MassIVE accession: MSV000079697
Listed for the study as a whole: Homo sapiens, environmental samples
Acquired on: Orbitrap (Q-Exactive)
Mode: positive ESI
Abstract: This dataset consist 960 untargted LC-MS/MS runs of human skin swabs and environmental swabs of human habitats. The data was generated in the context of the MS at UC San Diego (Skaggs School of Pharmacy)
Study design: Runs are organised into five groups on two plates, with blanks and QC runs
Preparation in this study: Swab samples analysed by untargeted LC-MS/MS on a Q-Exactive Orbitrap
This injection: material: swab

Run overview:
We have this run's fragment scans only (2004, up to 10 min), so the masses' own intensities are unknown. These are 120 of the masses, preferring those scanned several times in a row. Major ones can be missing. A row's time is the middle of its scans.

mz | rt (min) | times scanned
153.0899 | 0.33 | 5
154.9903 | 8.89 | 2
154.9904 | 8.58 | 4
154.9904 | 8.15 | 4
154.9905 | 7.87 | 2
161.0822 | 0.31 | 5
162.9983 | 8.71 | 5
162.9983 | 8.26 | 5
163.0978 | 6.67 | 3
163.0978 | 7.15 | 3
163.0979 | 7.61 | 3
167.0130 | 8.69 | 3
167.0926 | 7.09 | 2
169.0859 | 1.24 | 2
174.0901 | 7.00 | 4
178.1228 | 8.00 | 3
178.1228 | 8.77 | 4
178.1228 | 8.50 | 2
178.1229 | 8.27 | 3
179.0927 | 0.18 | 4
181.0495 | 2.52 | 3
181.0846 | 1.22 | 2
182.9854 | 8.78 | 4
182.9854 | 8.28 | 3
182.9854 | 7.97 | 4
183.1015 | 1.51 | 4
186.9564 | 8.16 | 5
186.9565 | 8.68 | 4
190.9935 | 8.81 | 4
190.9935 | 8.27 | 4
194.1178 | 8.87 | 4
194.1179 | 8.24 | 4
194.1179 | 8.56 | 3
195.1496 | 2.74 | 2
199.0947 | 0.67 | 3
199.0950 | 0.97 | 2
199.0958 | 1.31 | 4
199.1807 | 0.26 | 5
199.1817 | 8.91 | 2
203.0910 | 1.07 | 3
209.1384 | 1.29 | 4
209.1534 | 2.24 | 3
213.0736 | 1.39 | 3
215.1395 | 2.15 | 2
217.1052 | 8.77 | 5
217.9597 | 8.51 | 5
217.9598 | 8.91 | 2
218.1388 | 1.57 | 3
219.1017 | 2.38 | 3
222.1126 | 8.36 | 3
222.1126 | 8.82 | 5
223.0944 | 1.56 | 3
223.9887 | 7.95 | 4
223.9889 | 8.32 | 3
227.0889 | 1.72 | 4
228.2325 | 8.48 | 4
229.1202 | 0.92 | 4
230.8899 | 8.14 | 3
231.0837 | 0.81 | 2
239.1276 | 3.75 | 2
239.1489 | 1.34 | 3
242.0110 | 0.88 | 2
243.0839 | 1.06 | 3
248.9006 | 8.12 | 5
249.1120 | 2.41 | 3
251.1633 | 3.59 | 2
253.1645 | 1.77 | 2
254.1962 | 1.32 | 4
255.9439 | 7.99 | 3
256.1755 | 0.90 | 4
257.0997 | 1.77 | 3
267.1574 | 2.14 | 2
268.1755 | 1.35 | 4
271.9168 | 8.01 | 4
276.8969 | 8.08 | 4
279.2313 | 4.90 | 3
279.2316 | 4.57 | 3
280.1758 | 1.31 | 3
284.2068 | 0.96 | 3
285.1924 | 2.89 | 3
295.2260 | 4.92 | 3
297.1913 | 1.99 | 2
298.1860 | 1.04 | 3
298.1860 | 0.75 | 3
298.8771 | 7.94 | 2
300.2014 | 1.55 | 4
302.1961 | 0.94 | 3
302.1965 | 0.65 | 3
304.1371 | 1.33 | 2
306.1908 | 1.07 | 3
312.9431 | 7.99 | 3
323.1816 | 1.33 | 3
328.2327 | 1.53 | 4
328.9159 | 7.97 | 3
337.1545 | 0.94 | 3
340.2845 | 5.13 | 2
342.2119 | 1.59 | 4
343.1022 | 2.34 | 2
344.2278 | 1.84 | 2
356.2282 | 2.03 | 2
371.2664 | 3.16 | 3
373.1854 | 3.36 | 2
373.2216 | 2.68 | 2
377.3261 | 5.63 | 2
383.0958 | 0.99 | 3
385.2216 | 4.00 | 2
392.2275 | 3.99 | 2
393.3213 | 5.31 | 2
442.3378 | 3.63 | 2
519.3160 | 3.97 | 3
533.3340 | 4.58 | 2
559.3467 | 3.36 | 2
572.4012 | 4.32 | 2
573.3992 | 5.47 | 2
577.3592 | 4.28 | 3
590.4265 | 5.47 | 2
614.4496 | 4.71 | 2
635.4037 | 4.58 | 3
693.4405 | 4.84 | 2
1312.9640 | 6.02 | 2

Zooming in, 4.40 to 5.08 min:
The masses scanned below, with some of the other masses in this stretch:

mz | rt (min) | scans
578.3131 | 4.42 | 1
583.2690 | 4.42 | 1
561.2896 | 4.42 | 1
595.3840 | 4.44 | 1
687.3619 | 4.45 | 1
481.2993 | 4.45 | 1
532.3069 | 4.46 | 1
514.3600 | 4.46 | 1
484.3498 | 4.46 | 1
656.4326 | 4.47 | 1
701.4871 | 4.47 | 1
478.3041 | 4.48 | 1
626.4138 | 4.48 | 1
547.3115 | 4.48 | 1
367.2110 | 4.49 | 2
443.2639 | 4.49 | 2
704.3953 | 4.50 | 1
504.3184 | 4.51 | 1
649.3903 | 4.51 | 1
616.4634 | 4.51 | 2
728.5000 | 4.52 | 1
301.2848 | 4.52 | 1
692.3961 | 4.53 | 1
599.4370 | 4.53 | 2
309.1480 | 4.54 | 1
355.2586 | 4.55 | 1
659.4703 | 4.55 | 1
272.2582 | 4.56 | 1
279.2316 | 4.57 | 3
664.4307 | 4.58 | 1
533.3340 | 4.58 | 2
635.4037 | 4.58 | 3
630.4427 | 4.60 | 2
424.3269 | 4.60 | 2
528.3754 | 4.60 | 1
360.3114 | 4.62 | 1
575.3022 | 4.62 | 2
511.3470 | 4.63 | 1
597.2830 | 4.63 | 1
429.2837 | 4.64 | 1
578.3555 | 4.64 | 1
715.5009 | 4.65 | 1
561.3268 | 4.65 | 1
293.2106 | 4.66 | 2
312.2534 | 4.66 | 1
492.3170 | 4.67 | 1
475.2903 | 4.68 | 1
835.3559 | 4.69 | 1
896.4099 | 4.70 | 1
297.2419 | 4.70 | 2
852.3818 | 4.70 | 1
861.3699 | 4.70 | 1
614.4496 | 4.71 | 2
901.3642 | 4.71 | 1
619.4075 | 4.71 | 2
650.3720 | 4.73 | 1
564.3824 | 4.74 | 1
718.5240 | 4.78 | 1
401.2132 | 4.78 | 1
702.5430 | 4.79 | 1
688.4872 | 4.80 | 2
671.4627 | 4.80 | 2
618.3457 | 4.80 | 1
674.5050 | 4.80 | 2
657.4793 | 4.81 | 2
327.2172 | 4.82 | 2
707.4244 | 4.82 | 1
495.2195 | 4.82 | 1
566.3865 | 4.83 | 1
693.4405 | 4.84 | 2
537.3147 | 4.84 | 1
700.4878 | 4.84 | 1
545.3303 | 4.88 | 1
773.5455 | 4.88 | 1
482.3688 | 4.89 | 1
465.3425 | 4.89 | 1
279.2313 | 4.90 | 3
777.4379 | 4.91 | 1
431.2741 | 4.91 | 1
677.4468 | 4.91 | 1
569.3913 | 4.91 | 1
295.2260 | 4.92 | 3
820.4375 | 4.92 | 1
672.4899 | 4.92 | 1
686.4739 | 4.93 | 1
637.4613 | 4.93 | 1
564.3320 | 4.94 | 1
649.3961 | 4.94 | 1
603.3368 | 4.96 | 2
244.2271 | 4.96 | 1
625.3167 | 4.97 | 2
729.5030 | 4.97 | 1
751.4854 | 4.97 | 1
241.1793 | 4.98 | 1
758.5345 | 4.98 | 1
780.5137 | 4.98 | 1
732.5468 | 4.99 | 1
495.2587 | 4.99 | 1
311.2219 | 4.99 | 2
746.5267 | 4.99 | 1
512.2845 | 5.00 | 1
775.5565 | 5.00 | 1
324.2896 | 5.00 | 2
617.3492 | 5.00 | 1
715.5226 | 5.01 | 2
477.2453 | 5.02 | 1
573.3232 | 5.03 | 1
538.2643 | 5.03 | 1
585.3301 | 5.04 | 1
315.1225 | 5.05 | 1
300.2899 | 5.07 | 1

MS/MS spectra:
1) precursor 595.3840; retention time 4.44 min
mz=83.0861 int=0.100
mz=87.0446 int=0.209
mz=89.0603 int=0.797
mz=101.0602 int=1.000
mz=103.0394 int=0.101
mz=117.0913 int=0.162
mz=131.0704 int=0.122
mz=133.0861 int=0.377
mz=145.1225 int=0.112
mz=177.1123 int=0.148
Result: Ranked ion formulas (unconfirmed): C33H55O9+, score 0.73. If C33H55O9+: peaks explained: 145.1225 C8H17O2+, 131.0704 C6H11O3+, 117.0913 C6H13O2+, 103.0394 C4H7O3+, 101.0602 C5H9O2+, 87.0446 C4H7O2+, 83.0861 C6H11+. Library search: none.

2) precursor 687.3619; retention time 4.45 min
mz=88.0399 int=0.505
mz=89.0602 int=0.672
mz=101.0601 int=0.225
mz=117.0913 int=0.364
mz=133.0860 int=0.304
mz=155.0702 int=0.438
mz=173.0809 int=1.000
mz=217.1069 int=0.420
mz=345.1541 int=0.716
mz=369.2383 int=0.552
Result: Small ions: 101.0601 C5H9O2+, 89.0602 C4H9O2+, 88.0399 C3H6NO2+. Possible markers: 89.0602 (polyethylene glycol unit). Formula: undetermined. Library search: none.

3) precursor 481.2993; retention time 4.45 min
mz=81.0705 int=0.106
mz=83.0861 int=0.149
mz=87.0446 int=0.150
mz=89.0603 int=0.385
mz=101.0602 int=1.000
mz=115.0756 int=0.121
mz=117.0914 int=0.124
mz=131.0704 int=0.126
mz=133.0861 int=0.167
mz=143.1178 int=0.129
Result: Small ions: 101.0602 C5H9O2+, 89.0603 C4H9O2+, 87.0446 C4H7O2+, 83.0861 C6H11+, 81.0705 C6H9+. Possible markers: 89.0603 (polyethylene glycol unit). Formula: undetermined. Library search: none.

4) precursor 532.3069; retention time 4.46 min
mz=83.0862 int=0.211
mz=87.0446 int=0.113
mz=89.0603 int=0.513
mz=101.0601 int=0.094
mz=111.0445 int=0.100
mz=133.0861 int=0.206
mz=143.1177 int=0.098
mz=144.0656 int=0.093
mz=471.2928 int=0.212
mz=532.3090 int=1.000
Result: Small ions: 144.0656 C6H10NO3+, 111.0445 C6H7O2+, 101.0601 C5H9O2+, 89.0603 C4H9O2+, 87.0446 C4H7O2+, 83.0862 C6H11+. Possible markers: 89.0603 (polyethylene glycol unit). Formula: undetermined. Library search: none.

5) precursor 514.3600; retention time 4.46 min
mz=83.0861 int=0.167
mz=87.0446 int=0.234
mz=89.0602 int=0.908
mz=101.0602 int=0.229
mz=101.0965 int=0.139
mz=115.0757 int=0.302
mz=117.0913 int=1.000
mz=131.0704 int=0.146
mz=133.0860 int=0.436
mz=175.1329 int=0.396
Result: C24H52NO10+; most likely C24H48O10 as [M+NH4]+. No structure assigned. This scan alone may not settle the call. Estimated probability 0.74.
Chance of each structure for C24H48O10 [M+NH4]+: 49% CCCCCCCC(=O)OCCOCCOCCOCCOCCOCCOCCOCCO | 51% other
Peak assignments: 175.1329 C9H19O3+ | 131.0704 C6H11O3+ | 117.0913 C6H13O2+ | 115.0757 C6H11O2+ | 101.0965 C6H13O+ | 101.0602 C5H9O2+ | 89.0602 C4H9O2+ | 87.0446 C4H7O2+ | 83.0861 C6H11+

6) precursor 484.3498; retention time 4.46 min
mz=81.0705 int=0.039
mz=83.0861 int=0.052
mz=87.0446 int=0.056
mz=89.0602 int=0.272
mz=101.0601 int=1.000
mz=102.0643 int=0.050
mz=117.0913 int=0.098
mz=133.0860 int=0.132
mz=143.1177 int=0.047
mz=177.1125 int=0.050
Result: C23H50NO9+; most likely C23H46O9 as [M+NH4]+. No structure assigned. Estimated probability 0.84.
Peak assignments: 117.0913 C6H13O2+ | 101.0601 C5H9O2+ | 89.0602 C4H9O2+ | 87.0446 C4H7O2+ | 83.0861 C6H11+

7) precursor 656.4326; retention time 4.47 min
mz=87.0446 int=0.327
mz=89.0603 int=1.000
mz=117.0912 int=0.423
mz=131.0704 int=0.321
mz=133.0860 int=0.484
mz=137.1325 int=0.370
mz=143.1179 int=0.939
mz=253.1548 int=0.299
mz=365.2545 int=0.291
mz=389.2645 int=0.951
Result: Small ions: 137.1325 C10H17+, 89.0603 C4H9O2+, 87.0446 C4H7O2+. Possible markers: 89.0603 (polyethylene glycol unit). Formula: undetermined. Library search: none.

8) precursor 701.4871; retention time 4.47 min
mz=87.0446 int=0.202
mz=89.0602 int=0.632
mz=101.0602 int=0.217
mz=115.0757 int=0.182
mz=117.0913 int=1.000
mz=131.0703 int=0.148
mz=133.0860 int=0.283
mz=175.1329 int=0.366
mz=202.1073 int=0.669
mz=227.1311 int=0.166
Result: Small ions: 101.0602 C5H9O2+, 89.0602 C4H9O2+, 87.0446 C4H7O2+. Possible markers: 89.0602 (polyethylene glycol unit). Ranked ion formulas (unconfirmed): C37H70N2O8P+, score 0.11. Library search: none.

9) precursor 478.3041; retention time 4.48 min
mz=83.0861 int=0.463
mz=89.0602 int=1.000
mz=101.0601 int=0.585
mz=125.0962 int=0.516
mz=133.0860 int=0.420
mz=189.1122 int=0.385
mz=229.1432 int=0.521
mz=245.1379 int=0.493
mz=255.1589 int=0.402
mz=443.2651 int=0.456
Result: Ion formula probably C23H44NO9+. Estimated probability 0.67.
Peak assignments: 443.2651 C23H39O8+ (H2O + NH3 lost) | 255.1589 C14H23O4+ | 245.1379 C12H21O5+ | 229.1432 C12H21O4+ | 189.1122 C9H17O4+ | 125.0962 C8H13O+ | 101.0601 C5H9O2+ | 89.0602 C4H9O2+ | 83.0861 C6H11+

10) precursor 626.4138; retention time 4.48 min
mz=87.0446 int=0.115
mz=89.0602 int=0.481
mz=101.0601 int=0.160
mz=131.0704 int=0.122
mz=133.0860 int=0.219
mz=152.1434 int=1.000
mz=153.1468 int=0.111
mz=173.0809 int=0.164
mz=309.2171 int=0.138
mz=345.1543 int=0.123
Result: Ion formula probably C30H60NO12+. This spectrum alone may not be enough to confirm it. Estimated probability 0.53.
Peak assignments: 173.0809 C8H13O4+ | 152.1434 C10H18N+ | 131.0704 C6H11O3+ | 101.0601 C5H9O2+ | 89.0602 C4H9O2+ | 87.0446 C4H7O2+

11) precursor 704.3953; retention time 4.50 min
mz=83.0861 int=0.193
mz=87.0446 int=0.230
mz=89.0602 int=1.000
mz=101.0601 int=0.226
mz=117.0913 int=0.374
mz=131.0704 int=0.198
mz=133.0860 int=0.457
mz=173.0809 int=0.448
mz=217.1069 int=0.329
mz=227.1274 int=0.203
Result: Small ions: 101.0601 C5H9O2+, 89.0602 C4H9O2+, 87.0446 C4H7O2+, 83.0861 C6H11+. Possible markers: 89.0602 (polyethylene glycol unit). Formula: undetermined. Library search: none.

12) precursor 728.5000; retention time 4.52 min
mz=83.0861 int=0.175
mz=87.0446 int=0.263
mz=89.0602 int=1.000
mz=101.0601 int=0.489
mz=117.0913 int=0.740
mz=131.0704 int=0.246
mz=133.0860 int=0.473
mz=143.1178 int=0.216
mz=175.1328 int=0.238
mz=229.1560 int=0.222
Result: Small ions: 101.0601 C5H9O2+, 89.0602 C4H9O2+, 87.0446 C4H7O2+, 83.0861 C6H11+. Possible markers: 89.0602 (polyethylene glycol unit). Formula: undetermined. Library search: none.

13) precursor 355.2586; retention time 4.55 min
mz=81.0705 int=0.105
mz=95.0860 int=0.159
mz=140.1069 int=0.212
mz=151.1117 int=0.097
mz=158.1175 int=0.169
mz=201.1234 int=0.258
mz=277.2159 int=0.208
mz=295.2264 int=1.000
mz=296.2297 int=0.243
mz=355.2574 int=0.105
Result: Level 4: C19H34N2O4 | [M+H]+.
Peak assignments: 355.2574 precursor | 295.2264 C18H31O3+ (CH4N2O lost) | 277.2159 C18H29O2+ (CH6N2O2 lost) | 201.1234 C9H17N2O3+ | 158.1175 C8H16NO2+ | 151.1117 C10H15O+ | 140.1069 C8H14NO+ | 95.0860 C7H11+ | 81.0705 C6H9+

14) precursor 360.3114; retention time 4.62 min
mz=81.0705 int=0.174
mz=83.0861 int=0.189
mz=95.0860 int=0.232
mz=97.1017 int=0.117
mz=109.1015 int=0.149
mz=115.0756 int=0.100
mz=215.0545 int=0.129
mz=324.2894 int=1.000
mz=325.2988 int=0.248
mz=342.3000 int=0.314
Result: Ion formula probably C20H42NO4+. Estimated probability 0.82.
Peak assignments: 342.3000 C20H40NO3+ (H2O lost) | 324.2894 C20H38NO2+ (2 H2O lost) | 115.0756 C6H11O2+ | 109.1015 C8H13+ | 97.1017 C7H13+ | 95.0860 C7H11+ | 83.0861 C6H11+ | 81.0705 C6H9+

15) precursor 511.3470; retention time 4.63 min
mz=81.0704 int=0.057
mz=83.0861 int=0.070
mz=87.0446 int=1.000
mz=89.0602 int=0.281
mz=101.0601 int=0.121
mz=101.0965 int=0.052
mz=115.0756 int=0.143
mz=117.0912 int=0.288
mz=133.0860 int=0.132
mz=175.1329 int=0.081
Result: Best formula C25H50O10 as [M+H]+; not identified further.
Peak assignments: 175.1329 C9H19O3+ | 117.0912 C6H13O2+ | 115.0756 C6H11O2+ | 101.0965 C6H13O+ | 101.0601 C5H9O2+ | 89.0602 C4H9O2+ | 87.0446 C4H7O2+ | 83.0861 C6H11+ | 81.0704 C6H9+

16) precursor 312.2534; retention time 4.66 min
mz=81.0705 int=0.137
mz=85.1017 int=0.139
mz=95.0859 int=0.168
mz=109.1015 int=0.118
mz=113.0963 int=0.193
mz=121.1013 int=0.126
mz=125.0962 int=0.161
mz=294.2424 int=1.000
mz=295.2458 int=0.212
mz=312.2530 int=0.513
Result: The ion is C18H34NO3+. Estimated probability 1.00.
Peak assignments: 312.2530 precursor | 294.2424 C18H32NO2+ (H2O lost) | 125.0962 C8H13O+ | 121.1013 C9H13+ | 113.0963 C7H13O+ | 109.1015 C8H13+ | 95.0859 C7H11+ | 85.1017 C6H13+ | 81.0705 C6H9+

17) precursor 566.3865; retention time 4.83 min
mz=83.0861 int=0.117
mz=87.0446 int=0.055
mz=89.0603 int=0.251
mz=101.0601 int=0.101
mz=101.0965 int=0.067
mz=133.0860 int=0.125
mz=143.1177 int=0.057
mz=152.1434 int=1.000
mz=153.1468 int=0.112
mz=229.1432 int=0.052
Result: The ion is C26H57NNaO10+. Another ion of the same compound would help confirm this. Estimated probability 0.93.
Peak assignments: 229.1432 C12H21O4+ | 152.1434 C10H18N+ | 101.0965 C6H13O+ | 101.0601 C5H9O2+ | 89.0603 C4H9O2+ | 87.0446 C4H7O2+ | 83.0861 C6H11+

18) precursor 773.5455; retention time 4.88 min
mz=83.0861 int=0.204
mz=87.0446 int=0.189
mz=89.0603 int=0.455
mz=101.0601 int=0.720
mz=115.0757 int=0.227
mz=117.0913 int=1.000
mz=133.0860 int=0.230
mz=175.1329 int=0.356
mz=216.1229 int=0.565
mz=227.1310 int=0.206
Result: Small ions: 101.0601 C5H9O2+, 89.0603 C4H9O2+, 87.0446 C4H7O2+, 83.0861 C6H11+. Possible markers: 89.0603 (polyethylene glycol unit). Formula: undetermined. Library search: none.

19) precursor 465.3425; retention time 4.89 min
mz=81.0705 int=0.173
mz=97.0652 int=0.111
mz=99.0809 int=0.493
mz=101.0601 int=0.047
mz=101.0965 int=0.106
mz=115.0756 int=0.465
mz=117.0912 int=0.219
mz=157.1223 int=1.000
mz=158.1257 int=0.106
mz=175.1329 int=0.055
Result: C24H49O8+; most likely C24H48O8 as [M+H]+. No structure assigned. Estimated probability 0.90.
Chance of each structure for C24H48O8 [M+H]+: 16% C=CCOCC(C)OCC(C)OCC(C)OCC(C)OCC(C)OCC(C)OCC(C)O (in silico) | 3% CCC(C)(C)C(=O)OCC(C)OCC(C)OCC(C)OCC(C)OCC(C)OCC(C)O | 81% other
Peak assignments: 175.1329 C9H19O3+ | 157.1223 C9H17O2+ | 117.0912 C6H13O2+ | 115.0756 C6H11O2+ | 101.0965 C6H13O+ | 101.0601 C5H9O2+ | 99.0809 C6H11O+ | 97.0652 C6H9O+ | 81.0705 C6H9+

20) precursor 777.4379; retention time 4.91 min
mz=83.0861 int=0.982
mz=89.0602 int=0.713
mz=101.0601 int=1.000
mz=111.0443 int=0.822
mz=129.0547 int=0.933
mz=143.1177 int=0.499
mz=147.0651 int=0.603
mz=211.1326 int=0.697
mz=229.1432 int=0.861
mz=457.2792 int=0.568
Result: Small ions: 89.0602 C4H9O2+, 83.0861 C6H11+. Possible markers: 89.0602 (polyethylene glycol unit). Formula: undetermined. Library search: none.

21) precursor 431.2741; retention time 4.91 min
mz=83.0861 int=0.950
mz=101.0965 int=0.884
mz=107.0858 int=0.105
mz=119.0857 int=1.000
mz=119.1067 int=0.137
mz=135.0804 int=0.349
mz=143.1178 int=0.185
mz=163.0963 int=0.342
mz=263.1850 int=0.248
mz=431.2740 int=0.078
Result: Small ions: 119.1067 C6H15O2+, 119.0857 C9H11+, 107.0858 C8H11+, 83.0861 C6H11+. Ranked ion formulas (unconfirmed): C21H39N2O7+, score 0.16. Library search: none.

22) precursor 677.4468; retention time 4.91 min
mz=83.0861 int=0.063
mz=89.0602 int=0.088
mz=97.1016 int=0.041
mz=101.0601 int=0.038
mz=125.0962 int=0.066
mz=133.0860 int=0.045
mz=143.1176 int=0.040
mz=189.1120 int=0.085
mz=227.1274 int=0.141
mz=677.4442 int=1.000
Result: C33H66NaO12+; most likely C33H66O12 as [M+Na]+. No structure assigned. Another ion of the same compound would help confirm this. Estimated probability 0.77.
Peak assignments: 677.4442 precursor | 227.1274 C12H19O4+ | 189.1120 C9H17O4+ | 125.0962 C8H13O+ | 101.0601 C5H9O2+ | 97.1016 C7H13+ | 89.0602 C4H9O2+ | 83.0861 C6H11+

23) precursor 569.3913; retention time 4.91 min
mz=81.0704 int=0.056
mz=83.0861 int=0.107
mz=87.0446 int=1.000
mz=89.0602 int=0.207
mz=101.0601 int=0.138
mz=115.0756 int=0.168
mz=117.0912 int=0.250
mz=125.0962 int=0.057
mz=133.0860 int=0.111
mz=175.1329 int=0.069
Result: Ion formula probably C28H57O11+. Estimated probability 0.58.
Peak assignments: 175.1329 C9H19O3+ | 125.0962 C8H13O+ | 117.0912 C6H13O2+ | 115.0756 C6H11O2+ | 101.0601 C5H9O2+ | 89.0602 C4H9O2+ | 87.0446 C4H7O2+ | 83.0861 C6H11+ | 81.0704 C6H9+

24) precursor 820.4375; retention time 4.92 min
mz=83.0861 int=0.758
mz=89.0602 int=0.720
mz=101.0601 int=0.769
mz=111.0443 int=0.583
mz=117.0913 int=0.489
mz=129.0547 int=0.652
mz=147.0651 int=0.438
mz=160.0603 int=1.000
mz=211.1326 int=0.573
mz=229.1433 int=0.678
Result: Small ions: 101.0601 C5H9O2+, 89.0602 C4H9O2+, 83.0861 C6H11+. Possible markers: 89.0602 (polyethylene glycol unit). Formula: undetermined. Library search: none.

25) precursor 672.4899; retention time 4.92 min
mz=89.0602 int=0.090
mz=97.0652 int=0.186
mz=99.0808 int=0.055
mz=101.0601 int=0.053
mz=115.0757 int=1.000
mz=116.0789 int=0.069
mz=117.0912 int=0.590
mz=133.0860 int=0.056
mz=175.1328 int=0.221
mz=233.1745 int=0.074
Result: Comes out with scan 22, and together they fit one molecule, C33H66O12, as [M+Na]+ there and [M+NH4]+ here. The ion is then C33H70NO12+.
Chance of each structure for C33H66O12 [M+NH4]+: 13% CC(O)COC(C)COC(C)COC(C)COC(C)COC(C)COC(C)COC(C)COC(C)COC(C)COCC1CO1 (in silico) | 87% other
Peak assignments: 233.1745 C12H25O4+ | 175.1328 C9H19O3+ | 117.0912 C6H13O2+ | 115.0757 C6H11O2+ | 101.0601 C5H9O2+ | 99.0808 C6H11O+ | 97.0652 C6H9O+ | 89.0602 C4H9O2+

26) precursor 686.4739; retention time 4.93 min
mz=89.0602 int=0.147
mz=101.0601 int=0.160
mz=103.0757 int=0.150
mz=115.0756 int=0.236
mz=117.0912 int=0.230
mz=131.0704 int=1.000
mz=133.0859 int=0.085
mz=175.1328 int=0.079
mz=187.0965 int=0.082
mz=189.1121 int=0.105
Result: Ranked ion formulas (unconfirmed): C37H69NO8P+, score 0.51. Top candidate: [M+H]+ of C37H68NO8P. If C37H69NO8P+: assigned product ions: 189.1121 C9H17O4+, 187.0965 C9H15O4+, 175.1328 C9H19O3+, 131.0704 C6H11O3+, 117.0912 C6H13O2+, 115.0756 C6H11O2+, 103.0757 C5H11O2+, 101.0601 C5H9O2+. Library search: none.

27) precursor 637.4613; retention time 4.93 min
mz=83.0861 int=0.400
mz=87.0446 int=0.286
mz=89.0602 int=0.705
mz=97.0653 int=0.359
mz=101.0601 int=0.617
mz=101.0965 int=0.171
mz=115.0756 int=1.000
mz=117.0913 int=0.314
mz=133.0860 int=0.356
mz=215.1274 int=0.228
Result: Small ions: 101.0601 C5H9O2+, 97.0653 C6H9O+, 89.0602 C4H9O2+, 87.0446 C4H7O2+, 83.0861 C6H11+. Possible markers: 89.0602 (polyethylene glycol unit). Formula: undetermined. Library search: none.

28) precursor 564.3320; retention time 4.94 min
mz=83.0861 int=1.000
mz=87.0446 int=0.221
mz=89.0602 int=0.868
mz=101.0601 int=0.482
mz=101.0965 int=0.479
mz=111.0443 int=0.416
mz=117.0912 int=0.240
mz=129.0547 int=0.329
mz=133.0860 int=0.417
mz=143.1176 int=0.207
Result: Small ions: 101.0965 C6H13O+, 101.0601 C5H9O2+, 89.0602 C4H9O2+, 87.0446 C4H7O2+, 83.0861 C6H11+. Possible markers: 89.0602 (polyethylene glycol unit). Formula: undetermined. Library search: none.

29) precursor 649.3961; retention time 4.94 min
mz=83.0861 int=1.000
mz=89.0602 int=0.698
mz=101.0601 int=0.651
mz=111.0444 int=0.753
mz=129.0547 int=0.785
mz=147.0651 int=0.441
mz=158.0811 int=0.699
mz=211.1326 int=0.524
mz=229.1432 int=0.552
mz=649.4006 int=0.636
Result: Small ions: 101.0601 C5H9O2+, 89.0602 C4H9O2+, 83.0861 C6H11+. Possible markers: 89.0602 (polyethylene glycol unit). Formula: undetermined. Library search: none.

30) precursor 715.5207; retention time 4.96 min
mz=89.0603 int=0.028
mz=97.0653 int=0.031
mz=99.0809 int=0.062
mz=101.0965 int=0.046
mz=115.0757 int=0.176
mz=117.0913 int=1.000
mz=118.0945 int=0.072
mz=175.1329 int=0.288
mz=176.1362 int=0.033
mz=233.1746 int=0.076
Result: Tentatively PPG (12), CC(O)COC(C)COC(C)COC(C)COC(C)COC(C)COC(C)COC(C)COC(C)COC(C)COC(C)COC(C)CO (C36H74O13, [M+H]+). Estimated probability 0.69.
Chance of each structure for C36H74O13 [M+H]+: 69% PPG (12), CC(O)COC(C)COC(C)COC(C)COC(C)COC(C)COC(C)COC(C)COC(C)COC(C)COC(C)COC(C)CO | 31% other
Peak assignments: 233.1746 C12H25O4+ | 175.1329 C9H19O3+ | 117.0913 C6H13O2+ | 115.0757 C6H11O2+ | 101.0965 C6H13O+ | 99.0809 C6H11O+

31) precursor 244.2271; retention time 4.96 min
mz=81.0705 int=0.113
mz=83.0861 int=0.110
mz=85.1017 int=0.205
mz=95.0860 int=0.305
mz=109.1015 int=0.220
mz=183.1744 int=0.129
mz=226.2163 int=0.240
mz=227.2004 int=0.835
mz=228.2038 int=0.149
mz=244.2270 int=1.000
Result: Tentatively N-lauroylethanolamine, CCCCCCCCCCCC(=O)NCCO or a related isomer (C14H29NO2, [M+H]+). Estimated probability 0.52.
Peak assignments: 244.2270 precursor | 227.2004 C14H27O2+ (NH3 lost) | 226.2163 C14H28NO+ (H2O lost) | 183.1744 C12H23O+ (C2H7NO lost) | 109.1015 C8H13+ | 95.0860 C7H11+ | 85.1017 C6H13+ | 83.0861 C6H11+ | 81.0705 C6H9+

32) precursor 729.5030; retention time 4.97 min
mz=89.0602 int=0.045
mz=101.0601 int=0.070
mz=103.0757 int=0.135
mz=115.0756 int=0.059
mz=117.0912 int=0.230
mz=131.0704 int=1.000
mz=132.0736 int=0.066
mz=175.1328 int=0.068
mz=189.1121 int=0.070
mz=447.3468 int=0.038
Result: Ion formula probably C36H73O14+. This scan alone may not settle the call. Estimated probability 0.71.
Peak assignments: 189.1121 C9H17O4+ | 175.1328 C9H19O3+ | 131.0704 C6H11O3+ | 117.0912 C6H13O2+ | 115.0756 C6H11O2+ | 103.0757 C5H11O2+ | 101.0601 C5H9O2+ | 89.0602 C4H9O2+

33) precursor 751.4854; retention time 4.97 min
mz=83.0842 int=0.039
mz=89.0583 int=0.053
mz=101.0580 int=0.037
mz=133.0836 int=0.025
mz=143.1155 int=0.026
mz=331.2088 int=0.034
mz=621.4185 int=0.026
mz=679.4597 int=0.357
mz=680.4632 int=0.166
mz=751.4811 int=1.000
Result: Ion formula probably C36H72NaO14+. Another ion of the same compound would help confirm this. Estimated probability 0.74.
Peak assignments: 751.4811 precursor | 679.4597 C33H68NaO12+ (C3H4O2 lost) | 621.4185 C30H62NaO11+ | 331.2088 C15H32NaO6+

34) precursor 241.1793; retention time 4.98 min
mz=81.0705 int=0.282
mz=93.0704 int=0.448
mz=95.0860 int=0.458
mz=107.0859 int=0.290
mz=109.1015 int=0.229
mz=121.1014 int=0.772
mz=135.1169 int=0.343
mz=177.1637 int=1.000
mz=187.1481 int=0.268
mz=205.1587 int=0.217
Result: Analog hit: Brassylic acid | O=C(O)CCCCCCCCCCCC(=O)O | [M+H-H2O]+ | delta +14.0157 | +CH2. That gives C14H25O3+. The scaffold is a hypothesis.
Peak assignments: 205.1587 C14H21O+ (2 H2O lost) | 187.1481 C14H19+ (3 H2O lost) | 177.1637 C13H21+ (CH2O2 + H2O lost) | 135.1169 C10H15+ | 121.1014 C9H13+ | 109.1015 C8H13+ | 107.0859 C8H11+ | 95.0860 C7H11+ | 93.0704 C7H9+ | 81.0705 C6H9+

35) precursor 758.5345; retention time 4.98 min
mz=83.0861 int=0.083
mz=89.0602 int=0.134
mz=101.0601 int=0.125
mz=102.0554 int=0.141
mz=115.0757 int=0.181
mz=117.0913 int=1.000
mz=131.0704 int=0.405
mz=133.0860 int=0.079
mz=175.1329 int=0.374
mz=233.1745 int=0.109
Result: Small ions: 102.0554 C4H8NO2+, 101.0601 C5H9O2+, 89.0602 C4H9O2+, 83.0861 C6H11+. Ranked ion formulas (unconfirmed): C41H77NO9P+, score 0.50; C48H72NO6+, score 0.21. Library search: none.

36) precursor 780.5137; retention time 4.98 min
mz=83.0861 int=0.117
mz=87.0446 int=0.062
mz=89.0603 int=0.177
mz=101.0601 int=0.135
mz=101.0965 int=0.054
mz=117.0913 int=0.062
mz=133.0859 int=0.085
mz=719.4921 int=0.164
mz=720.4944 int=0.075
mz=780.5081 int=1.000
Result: Small ions: 101.0601 C5H9O2+, 89.0603 C4H9O2+, 87.0446 C4H7O2+, 83.0861 C6H11+. Possible markers: 89.0603 (polyethylene glycol unit). Formula: undetermined. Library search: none.

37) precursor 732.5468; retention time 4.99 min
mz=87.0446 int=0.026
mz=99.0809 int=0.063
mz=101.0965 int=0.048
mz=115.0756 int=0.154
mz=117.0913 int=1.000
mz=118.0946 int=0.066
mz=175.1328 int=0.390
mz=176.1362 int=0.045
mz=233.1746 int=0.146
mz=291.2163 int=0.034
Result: Comes out with scan 30, and together they fit one molecule, C36H74O13, as [M+H]+ there and [M+NH4]+ here. Tentatively PPG (12), CC(O)COC(C)COC(C)COC(C)COC(C)COC(C)COC(C)COC(C)COC(C)COC(C)COC(C)COC(C)CO (C36H74O13, [M+NH4]+). Estimated probability 0.68.
Chance of each structure for C36H74O13 [M+NH4]+: 68% PPG (12), CC(O)COC(C)COC(C)COC(C)COC(C)COC(C)COC(C)COC(C)COC(C)COC(C)COC(C)COC(C)CO | 5% OCCCOCCCOCCCOCCCOCCCOCCCOCCCOCCCOCCCOCCCOCCCOCCCO | 27% other
Peak assignments: 233.1746 C12H25O4+ | 175.1328 C9H19O3+ | 117.0913 C6H13O2+ | 115.0756 C6H11O2+ | 101.0965 C6H13O+ | 99.0809 C6H11O+

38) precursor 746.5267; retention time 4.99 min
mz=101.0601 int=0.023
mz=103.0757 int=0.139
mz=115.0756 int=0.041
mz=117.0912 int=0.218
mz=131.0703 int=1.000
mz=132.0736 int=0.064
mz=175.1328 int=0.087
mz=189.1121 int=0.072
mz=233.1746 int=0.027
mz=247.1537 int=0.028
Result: C36H76NO14+; most likely C36H72O14 as [M+NH4]+. No structure assigned. Estimated probability 0.74.
Chance of each structure for C36H72O14 [M+NH4]+: 10% CC(O)COC(C)COC(C)COC(C)COC(C)COC(C)COC(C)COC(C)COC(C)COC(C)COC(C)COC(C)C(=O)O (in silico) | 5% CC(O)COC(C)COC(C)COC(C)COC(C)COC(C)COC(C)COC(C)COC(C)COC(C)COC(C)COCCC(=O)O | 85% other
Peak assignments: 189.1121 C9H17O4+ | 175.1328 C9H19O3+ | 131.0703 C6H11O3+ | 117.0912 C6H13O2+ | 115.0756 C6H11O2+ | 103.0757 C5H11O2+

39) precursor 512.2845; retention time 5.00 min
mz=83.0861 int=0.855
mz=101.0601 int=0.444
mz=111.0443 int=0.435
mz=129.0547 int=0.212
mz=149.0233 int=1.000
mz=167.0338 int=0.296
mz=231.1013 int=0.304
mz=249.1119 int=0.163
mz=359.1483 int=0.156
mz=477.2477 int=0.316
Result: Ion formula probably C26H42NO9+. Estimated probability 0.55.
Chance of each structure for C26H38O9 [M+NH4]+: 24% O=C(O)CCCCC(=O)OCCCCCCOC(=O)c1ccc(C(=O)OCCCCCCO)cc1 | 76% other
Peak assignments: 477.2477 C26H37O8+ (H2O + NH3 lost) | 249.1119 C14H17O4+ | 231.1013 C14H15O3+ | 167.0338 C8H7O4+ | 149.0233 C8H5O3+ | 129.0547 C6H9O3+ | 111.0443 C6H7O2+ | 101.0601 C5H9O2+ | 83.0861 C6H11+

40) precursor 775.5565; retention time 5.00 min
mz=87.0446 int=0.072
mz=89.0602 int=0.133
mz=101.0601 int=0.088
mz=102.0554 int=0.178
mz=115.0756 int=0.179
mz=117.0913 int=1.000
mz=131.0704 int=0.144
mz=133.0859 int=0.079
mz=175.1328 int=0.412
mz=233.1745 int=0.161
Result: Small ions: 102.0554 C4H8NO2+, 101.0601 C5H9O2+, 89.0602 C4H9O2+, 87.0446 C4H7O2+. Formula: undetermined. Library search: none.

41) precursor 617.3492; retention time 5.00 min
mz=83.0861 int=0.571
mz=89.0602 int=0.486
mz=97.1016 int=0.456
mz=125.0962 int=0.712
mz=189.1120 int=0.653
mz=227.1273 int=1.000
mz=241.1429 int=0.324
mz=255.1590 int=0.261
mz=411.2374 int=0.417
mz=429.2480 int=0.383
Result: Ion formula probably C31H53O12+.
Peak assignments: 429.2480 C22H37O8+ | 411.2374 C22H35O7+ | 255.1590 C14H23O4+ | 241.1429 C13H21O4+ | 227.1273 C12H19O4+ | 189.1120 C9H17O4+ | 125.0962 C8H13O+ | 97.1016 C7H13+ | 89.0602 C4H9O2+ | 83.0861 C6H11+

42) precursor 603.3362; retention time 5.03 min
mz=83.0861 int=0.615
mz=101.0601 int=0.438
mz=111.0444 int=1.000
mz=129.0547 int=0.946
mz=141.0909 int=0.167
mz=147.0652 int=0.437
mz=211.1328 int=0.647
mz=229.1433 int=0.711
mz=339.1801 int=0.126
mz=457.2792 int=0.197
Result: Ion formula probably C30H51O12+.
Peak assignments: 457.2792 C24H41O8+ | 339.1801 C18H27O6+ | 229.1433 C12H21O4+ | 211.1328 C12H19O3+ | 147.0652 C6H11O4+ | 141.0909 C8H13O2+ | 129.0547 C6H9O3+ | 111.0444 C6H7O2+ | 101.0601 C5H9O2+ | 83.0861 C6H11+

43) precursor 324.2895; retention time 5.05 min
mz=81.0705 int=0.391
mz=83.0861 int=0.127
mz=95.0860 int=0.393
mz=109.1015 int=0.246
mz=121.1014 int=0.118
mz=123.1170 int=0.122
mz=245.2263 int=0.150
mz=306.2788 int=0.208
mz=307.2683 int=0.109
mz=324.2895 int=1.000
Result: C20H38NO2+; most likely C20H37NO2 as [M+H]+. No structure assigned. Estimated probability 0.97.
Peak assignments: 324.2895 precursor | 306.2788 C20H36NO+ (H2O lost) | 245.2263 C18H29+ | 123.1170 C9H15+ | 121.1014 C9H13+ | 109.1015 C8H13+ | 95.0860 C7H11+ | 83.0861 C6H11+ | 81.0705 C6H9+

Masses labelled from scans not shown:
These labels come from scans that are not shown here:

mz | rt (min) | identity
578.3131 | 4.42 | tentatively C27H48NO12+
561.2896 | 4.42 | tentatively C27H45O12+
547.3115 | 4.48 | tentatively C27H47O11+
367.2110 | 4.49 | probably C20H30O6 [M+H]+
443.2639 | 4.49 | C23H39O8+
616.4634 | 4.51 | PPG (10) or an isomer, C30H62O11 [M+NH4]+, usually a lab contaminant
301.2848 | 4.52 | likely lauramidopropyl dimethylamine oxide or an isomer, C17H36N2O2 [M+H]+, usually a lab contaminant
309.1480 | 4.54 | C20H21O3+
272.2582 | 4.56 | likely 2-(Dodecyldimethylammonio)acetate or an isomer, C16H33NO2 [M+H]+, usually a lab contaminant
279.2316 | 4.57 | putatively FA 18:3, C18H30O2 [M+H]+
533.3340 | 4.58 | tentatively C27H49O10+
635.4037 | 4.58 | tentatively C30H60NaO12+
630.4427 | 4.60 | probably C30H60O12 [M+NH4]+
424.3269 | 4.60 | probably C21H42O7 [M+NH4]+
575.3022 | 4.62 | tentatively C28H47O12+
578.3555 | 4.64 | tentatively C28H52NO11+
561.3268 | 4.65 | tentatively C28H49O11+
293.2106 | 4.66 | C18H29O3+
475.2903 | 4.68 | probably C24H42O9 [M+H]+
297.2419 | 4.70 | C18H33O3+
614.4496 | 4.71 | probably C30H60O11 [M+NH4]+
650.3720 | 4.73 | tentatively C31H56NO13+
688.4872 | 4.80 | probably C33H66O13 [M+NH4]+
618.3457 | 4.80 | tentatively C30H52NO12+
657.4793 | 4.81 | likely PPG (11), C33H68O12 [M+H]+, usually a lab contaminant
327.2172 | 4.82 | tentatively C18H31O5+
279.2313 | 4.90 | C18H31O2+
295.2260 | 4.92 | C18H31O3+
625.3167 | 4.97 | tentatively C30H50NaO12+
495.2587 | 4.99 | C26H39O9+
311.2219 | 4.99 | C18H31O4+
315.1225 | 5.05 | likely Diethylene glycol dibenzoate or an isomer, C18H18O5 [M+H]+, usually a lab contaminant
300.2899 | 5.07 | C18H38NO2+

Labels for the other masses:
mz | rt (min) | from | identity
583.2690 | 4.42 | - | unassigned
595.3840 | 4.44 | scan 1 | unassigned
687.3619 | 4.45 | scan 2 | unassigned
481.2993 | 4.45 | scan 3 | unassigned
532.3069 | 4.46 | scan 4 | unassigned
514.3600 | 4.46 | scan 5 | probably C24H48O10 [M+NH4]+
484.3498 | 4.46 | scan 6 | probably C23H46O9 [M+NH4]+
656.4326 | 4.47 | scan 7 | unassigned
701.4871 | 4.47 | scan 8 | unassigned
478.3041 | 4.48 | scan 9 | tentatively C23H44NO9+
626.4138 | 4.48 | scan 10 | tentatively C30H60NO12+
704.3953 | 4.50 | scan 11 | unassigned
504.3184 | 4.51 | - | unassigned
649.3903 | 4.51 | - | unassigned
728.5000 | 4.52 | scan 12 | unassigned
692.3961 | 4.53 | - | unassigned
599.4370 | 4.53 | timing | probably [M+H]+ of the molecule that gives 616.4634 (PPG (10) or an isomer), usually a lab contaminant
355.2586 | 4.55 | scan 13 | probably C19H34N2O4 [M+H]+
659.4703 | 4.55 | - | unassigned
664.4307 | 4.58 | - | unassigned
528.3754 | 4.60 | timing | probably [M+NH4]+ of the molecule that gives 511.3470 (C25H50O10)
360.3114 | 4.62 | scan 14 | tentatively C20H42NO4+
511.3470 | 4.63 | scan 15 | probably C25H50O10 [M+H]+
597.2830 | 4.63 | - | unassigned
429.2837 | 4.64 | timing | probably [M+Na]+ of the molecule that gives 424.3269 (C21H42O7)
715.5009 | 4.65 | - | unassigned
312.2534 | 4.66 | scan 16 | C18H34NO3+
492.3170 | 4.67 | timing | probably [M+NH4]+ of the molecule that gives 475.2903 (C24H42O9)
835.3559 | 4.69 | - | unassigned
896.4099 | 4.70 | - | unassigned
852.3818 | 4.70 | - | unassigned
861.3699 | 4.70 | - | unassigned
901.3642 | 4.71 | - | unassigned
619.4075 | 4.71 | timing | probably [M+Na]+ of the molecule that gives 614.4496 (C30H60O11)
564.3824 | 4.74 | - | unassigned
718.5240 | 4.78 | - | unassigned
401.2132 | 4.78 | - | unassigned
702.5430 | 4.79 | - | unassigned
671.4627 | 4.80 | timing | probably [M+H]+ of the molecule that gives 688.4872 (C33H66O13)
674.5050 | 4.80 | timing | probably [M+NH4]+ of the molecule that gives 657.4793 (likely PPG (11)), usually a lab contaminant
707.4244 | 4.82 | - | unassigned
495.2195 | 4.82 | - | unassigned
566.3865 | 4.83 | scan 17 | probably C26H57NNaO10+
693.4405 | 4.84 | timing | probably [M+Na]+ of the molecule that gives 688.4872 (C33H66O13)
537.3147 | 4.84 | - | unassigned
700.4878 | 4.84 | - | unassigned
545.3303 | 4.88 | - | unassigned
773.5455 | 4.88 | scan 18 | unassigned
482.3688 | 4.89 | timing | probably [M+NH4]+ of the molecule that gives 465.3425 (C24H48O8)
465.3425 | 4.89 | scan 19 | probably C24H48O8 [M+H]+
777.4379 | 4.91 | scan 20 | unassigned
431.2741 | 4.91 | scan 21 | unassigned
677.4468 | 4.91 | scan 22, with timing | probably [M+Na]+ of the molecule that gives 672.4899 (C33H66O12)
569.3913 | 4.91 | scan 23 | tentatively C28H57O11+
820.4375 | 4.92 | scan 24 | unassigned
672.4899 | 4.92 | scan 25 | probably C33H66O12 [M+NH4]+
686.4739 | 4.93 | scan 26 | unassigned
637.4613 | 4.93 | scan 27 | unassigned
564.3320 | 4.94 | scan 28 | unassigned
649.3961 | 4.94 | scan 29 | unassigned
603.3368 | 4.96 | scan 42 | tentatively C30H51O12+
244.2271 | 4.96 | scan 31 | tentatively N-lauroylethanolamine or an isomer, C14H29NO2 [M+H]+
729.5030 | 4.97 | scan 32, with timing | probably [M+H]+ of the molecule that gives 746.5267 (C36H72O14)
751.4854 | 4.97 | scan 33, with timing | probably [M+Na]+ of the molecule that gives 746.5267 (C36H72O14)
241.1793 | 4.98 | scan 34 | C14H25O3+
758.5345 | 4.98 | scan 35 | unassigned
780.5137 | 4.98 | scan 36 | unassigned
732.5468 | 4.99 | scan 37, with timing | probably [M+NH4]+ of the molecule that gives 715.5226 (tentatively PPG (12)), usually a lab contaminant
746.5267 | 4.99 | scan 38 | probably C36H72O14 [M+NH4]+
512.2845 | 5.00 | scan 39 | tentatively C26H42NO9+
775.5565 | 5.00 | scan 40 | unassigned
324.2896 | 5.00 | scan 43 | probably C20H37NO2 [M+H]+
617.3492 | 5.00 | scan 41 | tentatively C31H53O12+
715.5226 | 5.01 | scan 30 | tentatively PPG (12), C36H74O13 [M+H]+, usually a lab contaminant
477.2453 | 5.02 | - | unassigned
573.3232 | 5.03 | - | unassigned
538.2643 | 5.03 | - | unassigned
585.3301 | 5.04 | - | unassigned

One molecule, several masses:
- At 4.51 min, 2 masses probably come from one molecule, PPG (10) or an isomer (C30H62O11), usually a lab contaminant: 616.4634 [M+NH4]+ and 599.4370 [M+H]+.
- At 4.60 min, 2 masses probably come from one molecule, C21H42O7: 424.3269 [M+NH4]+ and 429.2837 [M+Na]+.
- At 4.63 min, 2 masses probably come from one molecule, C25H50O10: 511.3470 [M+H]+ and 528.3754 [M+NH4]+.
- At 4.68 min, 2 masses probably come from one molecule, C24H42O9: 475.2903 [M+H]+ and 492.3170 [M+NH4]+.
- At 4.71 min, 2 masses probably come from one molecule, C30H60O11: 614.4496 [M+NH4]+ and 619.4075 [M+Na]+.
- At 4.80 min, 3 masses probably come from one molecule, C33H66O13: 688.4872 [M+NH4]+, 671.4627 [M+H]+ and 693.4405 [M+Na]+.
- At 4.81 min, 2 masses probably come from one molecule, likely PPG (11) (C33H68O12), usually a lab contaminant: 657.4793 [M+H]+ and 674.5050 [M+NH4]+.
- At 4.89 min, 2 masses probably come from one molecule, C24H48O8: 465.3425 [M+H]+ and 482.3688 [M+NH4]+.
- At 4.92 min, 2 masses probably come from one molecule, C33H66O12: 672.4899 [M+NH4]+ and 677.4468 [M+Na]+.
- At 4.99 min, 3 masses probably come from one molecule, C36H72O14: 746.5267 [M+NH4]+, 729.5030 [M+H]+ and 751.4854 [M+Na]+.
- At 5.01 min, 2 masses probably come from one molecule, tentatively PPG (12) (C36H74O13), usually a lab contaminant: 715.5226 [M+H]+ and 732.5468 [M+NH4]+.